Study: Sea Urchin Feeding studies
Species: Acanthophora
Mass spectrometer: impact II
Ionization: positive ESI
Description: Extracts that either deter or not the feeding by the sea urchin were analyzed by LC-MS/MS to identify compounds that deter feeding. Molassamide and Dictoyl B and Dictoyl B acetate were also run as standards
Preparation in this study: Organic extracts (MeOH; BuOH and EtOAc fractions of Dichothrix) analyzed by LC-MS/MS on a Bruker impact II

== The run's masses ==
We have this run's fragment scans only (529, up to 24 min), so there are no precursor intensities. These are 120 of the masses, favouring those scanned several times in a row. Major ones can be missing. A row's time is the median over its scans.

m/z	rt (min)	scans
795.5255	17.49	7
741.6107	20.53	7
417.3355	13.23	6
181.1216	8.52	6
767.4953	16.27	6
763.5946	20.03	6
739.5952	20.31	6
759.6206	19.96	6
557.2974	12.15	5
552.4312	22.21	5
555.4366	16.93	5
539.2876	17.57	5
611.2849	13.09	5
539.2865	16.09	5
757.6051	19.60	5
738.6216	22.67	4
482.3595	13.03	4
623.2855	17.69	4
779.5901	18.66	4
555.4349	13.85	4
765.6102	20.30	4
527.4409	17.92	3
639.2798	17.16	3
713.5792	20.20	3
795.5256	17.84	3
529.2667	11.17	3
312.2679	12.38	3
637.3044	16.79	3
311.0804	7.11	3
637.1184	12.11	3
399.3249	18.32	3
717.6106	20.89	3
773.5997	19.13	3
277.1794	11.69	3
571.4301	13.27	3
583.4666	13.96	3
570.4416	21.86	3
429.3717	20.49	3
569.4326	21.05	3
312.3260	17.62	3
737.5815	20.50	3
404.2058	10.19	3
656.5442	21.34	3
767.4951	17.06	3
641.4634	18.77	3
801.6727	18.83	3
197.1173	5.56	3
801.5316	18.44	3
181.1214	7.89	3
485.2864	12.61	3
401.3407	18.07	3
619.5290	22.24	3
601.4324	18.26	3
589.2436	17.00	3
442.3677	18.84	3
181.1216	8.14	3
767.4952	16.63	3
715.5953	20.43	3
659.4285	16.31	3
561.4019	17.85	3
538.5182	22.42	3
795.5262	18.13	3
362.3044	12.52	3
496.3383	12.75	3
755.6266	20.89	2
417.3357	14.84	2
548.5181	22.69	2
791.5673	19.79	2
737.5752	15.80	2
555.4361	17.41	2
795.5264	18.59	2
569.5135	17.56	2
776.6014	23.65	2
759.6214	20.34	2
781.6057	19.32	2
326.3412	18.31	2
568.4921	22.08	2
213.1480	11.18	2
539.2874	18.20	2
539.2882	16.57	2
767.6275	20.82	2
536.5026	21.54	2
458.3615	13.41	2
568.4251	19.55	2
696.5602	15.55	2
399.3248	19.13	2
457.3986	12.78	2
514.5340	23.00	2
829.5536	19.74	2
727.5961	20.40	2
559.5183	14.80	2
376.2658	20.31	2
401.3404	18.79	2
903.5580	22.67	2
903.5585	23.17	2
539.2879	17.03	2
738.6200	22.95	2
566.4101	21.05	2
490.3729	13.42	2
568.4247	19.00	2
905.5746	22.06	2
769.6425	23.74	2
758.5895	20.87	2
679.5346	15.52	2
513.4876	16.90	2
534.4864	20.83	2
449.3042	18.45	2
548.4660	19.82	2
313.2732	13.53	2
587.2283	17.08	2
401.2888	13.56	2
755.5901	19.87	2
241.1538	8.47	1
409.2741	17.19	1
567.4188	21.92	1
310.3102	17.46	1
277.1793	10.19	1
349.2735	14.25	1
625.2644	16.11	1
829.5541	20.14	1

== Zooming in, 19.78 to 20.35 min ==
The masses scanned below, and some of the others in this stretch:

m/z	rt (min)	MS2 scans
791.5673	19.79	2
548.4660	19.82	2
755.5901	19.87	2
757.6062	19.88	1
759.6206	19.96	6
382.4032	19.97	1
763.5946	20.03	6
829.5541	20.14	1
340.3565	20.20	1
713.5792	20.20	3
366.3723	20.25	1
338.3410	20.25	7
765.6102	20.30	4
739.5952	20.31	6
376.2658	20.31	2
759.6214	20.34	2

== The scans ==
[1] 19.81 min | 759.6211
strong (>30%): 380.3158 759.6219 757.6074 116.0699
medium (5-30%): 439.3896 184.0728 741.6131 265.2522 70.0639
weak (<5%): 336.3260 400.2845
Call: The ion at 380.3158 would be the monomer if this is a proton-bound dimer. Ranked ion formulas (unconfirmed): C46H83N2O6+, score 0.53. If right, neutral C46H82N2O6, [M+H]+. Under C46H83N2O6+: assigned ions: 741.6131 C46H81N2O5+, 439.3896 C26H51N2O3+, 380.3158 C23H42NO3+, 336.3260 C22H42NO+, 265.2522 C18H33O+, 116.0699 C5H10NO2+. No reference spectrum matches.

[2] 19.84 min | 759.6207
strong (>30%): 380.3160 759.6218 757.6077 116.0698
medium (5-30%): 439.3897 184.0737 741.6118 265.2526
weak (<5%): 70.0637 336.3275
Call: The ion at 380.3160 would be the monomer if this is a proton-bound dimer. Ranked ion formulas (unconfirmed): C46H83N2O6+, score 0.57. If right, neutral C46H82N2O6, [M+H]+. Under C46H83N2O6+: assigned product ions: 741.6118 C46H81N2O5+, 439.3897 C26H51N2O3+, 380.3160 C23H42NO3+, 265.2526 C18H33O+, 116.0698 C5H10NO2+. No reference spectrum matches.

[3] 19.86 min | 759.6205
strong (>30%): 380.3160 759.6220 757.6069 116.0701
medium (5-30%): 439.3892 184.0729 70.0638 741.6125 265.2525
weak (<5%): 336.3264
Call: The ion at 380.3160 would be the monomer if this is a proton-bound dimer. Small ions: 116.0701 C5H10NO2+. Ranked ion formulas (unconfirmed): C46H83N2O6+, score 0.35. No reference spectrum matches.

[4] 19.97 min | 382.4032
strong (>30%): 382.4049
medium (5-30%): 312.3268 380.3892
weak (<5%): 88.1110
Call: Ion formula C25H52NO+; adduct and structure open.
Peak assignments: 88.1110: C5H14N+ | 312.3268: C20H42NO+ | 382.4049: precursor
Chance of each structure for C25H51NO [M+H]+: amylamine-C20:0, CCCCCCCCCCCCCCCCCCCC(=O)NCCCCC: 0.35 | something else: 0.65

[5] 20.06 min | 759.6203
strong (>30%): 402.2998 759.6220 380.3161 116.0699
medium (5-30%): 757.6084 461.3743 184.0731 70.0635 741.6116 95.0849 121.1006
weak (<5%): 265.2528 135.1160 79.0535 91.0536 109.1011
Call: The ion at 380.3161 would be the monomer if this is a proton-bound dimer. Small ions: 121.1006 C9H13+, 116.0699 C5H10NO2+, 95.0849 C7H11+. Ranked ion formulas (unconfirmed): C46H83N2O6+, score 0.31. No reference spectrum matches.

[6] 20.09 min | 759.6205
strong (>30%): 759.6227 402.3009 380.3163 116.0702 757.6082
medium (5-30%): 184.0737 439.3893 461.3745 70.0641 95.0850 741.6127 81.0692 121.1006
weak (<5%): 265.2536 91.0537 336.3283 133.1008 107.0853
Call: The ion at 380.3163 would be the monomer if this is a proton-bound dimer. Ranked ion formulas (unconfirmed): C46H83N2O6+, score 0.61. If right, neutral C46H82N2O6, [M+H]+. Under C46H83N2O6+: fragments: 741.6127 C46H81N2O5+, 461.3745 C28H49N2O3+, 439.3893 C26H51N2O3+, 402.3009 C25H40NO3+, 380.3163 C23H42NO3+, 121.1006 C9H13+, 116.0702 C5H10NO2+, 95.0850 C7H11+, 91.0537 C7H7+, 81.0692 C6H9+, 70.0641 C4H8N+. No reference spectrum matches.

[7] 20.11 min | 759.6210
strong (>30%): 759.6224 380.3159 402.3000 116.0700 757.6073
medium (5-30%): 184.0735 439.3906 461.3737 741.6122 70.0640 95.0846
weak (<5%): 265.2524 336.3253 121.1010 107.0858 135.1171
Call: The ion at 380.3159 would be the monomer if this is a proton-bound dimer. Ranked ion formulas (unconfirmed): C46H83N2O6+, score 0.72. If right, neutral C46H82N2O6, [M+H]+. Under C46H83N2O6+: assigned product ions: 741.6122 C46H81N2O5+, 461.3737 C28H49N2O3+, 402.3000 C25H40NO3+, 380.3159 C23H42NO3+, 336.3253 C22H42NO+, 265.2524 C18H33O+, 121.1010 C9H13+, 116.0700 C5H10NO2+, 95.0846 C7H11+, 70.0640 C4H8N+. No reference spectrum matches.

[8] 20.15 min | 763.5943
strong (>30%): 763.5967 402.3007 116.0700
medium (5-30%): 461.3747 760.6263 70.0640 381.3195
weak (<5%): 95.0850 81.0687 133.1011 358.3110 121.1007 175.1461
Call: Small ions: 116.0700 C5H10NO2+, 95.0850 C7H11+. No confident formula. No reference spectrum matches.

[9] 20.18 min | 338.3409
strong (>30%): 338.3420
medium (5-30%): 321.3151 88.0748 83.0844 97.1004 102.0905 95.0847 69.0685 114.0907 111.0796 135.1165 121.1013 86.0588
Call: A weak lead: FA 22:1 amide, C22H43NO, [M+H]+.
Peak assignments: 83.0844: C6H11+ | 86.0588: C4H8NO+ | 88.0748: C4H10NO+ | 95.0847: C7H11+ | 97.1004: C7H13+ | 102.0905: C5H12NO+ | 111.0796: C7H11O+ | 114.0907: C6H12NO+ | 121.1013: C9H13+ | 135.1165: C10H15+ | 321.3151: C22H41O+ | 338.3420: precursor

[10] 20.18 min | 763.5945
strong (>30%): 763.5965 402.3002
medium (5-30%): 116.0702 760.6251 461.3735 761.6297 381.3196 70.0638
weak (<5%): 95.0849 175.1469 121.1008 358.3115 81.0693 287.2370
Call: Small ions: 116.0702 C5H10NO2+, 95.0849 C7H11+. No confident formula. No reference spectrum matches.

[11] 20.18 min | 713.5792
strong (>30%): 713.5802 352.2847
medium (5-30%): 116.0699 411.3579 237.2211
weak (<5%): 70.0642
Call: Small ions: 116.0699 C5H10NO2+, 70.0642 C4H8N+. No confident formula. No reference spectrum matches.

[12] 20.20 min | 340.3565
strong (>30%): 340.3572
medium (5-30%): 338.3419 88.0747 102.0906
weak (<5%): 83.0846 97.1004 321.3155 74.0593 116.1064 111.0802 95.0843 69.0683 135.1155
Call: Ion formula C22H46NO+; adduct and structure open.
Peak assignments: 74.0593: C3H8NO+ | 83.0846: C6H11+ | 88.0747: C4H10NO+ | 95.0843: C7H11+ | 97.1004: C7H13+ | 102.0906: C5H12NO+ | 111.0802: C7H11O+ | 116.1064: C6H14NO+ | 135.1155: C10H15+ | 340.3572: precursor

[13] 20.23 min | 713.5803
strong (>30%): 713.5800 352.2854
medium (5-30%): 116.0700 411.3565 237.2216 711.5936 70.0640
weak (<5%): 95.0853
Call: Small ions: 116.0700 C5H10NO2+. Ranked ion formulas (unconfirmed): C44H77N2O5+, score 0.09. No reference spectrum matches.

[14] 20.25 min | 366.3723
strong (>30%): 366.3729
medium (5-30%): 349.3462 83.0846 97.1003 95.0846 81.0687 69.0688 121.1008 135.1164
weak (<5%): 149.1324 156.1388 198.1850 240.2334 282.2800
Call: Likely formula C24H47NO ([M+H]+, ion C24H48NO+).
Peak assignments: 69.0688: C5H9+ | 81.0687: C6H9+ | 83.0846: C6H11+ | 95.0846: C7H11+ | 97.1003: C7H13+ | 121.1008: C9H13+ | 135.1164: C10H15+ | 149.1324: C11H17+ | 156.1388: C9H18NO+ | 198.1850: C12H24NO+ | 349.3462: C24H45O+ | 366.3729: precursor

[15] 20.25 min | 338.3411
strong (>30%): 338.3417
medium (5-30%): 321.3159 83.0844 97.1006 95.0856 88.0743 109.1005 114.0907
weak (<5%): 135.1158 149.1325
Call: A weak lead: FA 22:1 amide, C22H43NO, [M+H]+.
Peak assignments: 83.0844: C6H11+ | 95.0856: C7H11+ | 97.1006: C7H13+ | 109.1005: C8H13+ | 114.0907: C6H12NO+ | 135.1158: C10H15+ | 149.1325: C11H17+ | 321.3159: C22H41O+ | 338.3417: precursor

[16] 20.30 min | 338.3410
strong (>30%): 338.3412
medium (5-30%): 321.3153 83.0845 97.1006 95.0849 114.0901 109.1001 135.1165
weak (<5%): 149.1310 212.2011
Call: A weak lead: FA 22:1 amide, C22H43NO, [M+H]+.
Peak assignments: 83.0845: C6H11+ | 95.0849: C7H11+ | 97.1006: C7H13+ | 109.1001: C8H13+ | 114.0901: C6H12NO+ | 135.1165: C10H15+ | 212.2011: C13H26NO+ | 321.3153: C22H41O+ | 338.3412: precursor

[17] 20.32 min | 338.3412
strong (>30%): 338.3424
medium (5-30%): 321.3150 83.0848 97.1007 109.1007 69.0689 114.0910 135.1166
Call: Likely formula C22H43NO ([M+H]+, ion C22H44NO+).
Peak assignments: 69.0689: C5H9+ | 83.0848: C6H11+ | 97.1007: C7H13+ | 109.1007: C8H13+ | 114.0910: C6H12NO+ | 135.1166: C10H15+ | 321.3150: C22H41O+ | 338.3424: precursor

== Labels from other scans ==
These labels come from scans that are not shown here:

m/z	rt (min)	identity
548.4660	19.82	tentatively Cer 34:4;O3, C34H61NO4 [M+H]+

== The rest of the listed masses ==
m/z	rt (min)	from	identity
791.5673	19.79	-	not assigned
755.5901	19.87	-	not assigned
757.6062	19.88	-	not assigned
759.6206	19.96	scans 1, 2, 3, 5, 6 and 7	not assigned
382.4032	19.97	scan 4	C25H52NO+
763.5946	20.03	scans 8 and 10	not assigned
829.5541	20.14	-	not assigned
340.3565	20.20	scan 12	C22H46NO+
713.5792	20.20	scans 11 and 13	not assigned
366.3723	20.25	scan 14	probably C24H47NO [M+H]+
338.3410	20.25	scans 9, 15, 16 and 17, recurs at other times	tentatively FA 22:1 amide, C22H43NO [M+H]+, usually a lab contaminant (perhaps background, or a peak's tail)
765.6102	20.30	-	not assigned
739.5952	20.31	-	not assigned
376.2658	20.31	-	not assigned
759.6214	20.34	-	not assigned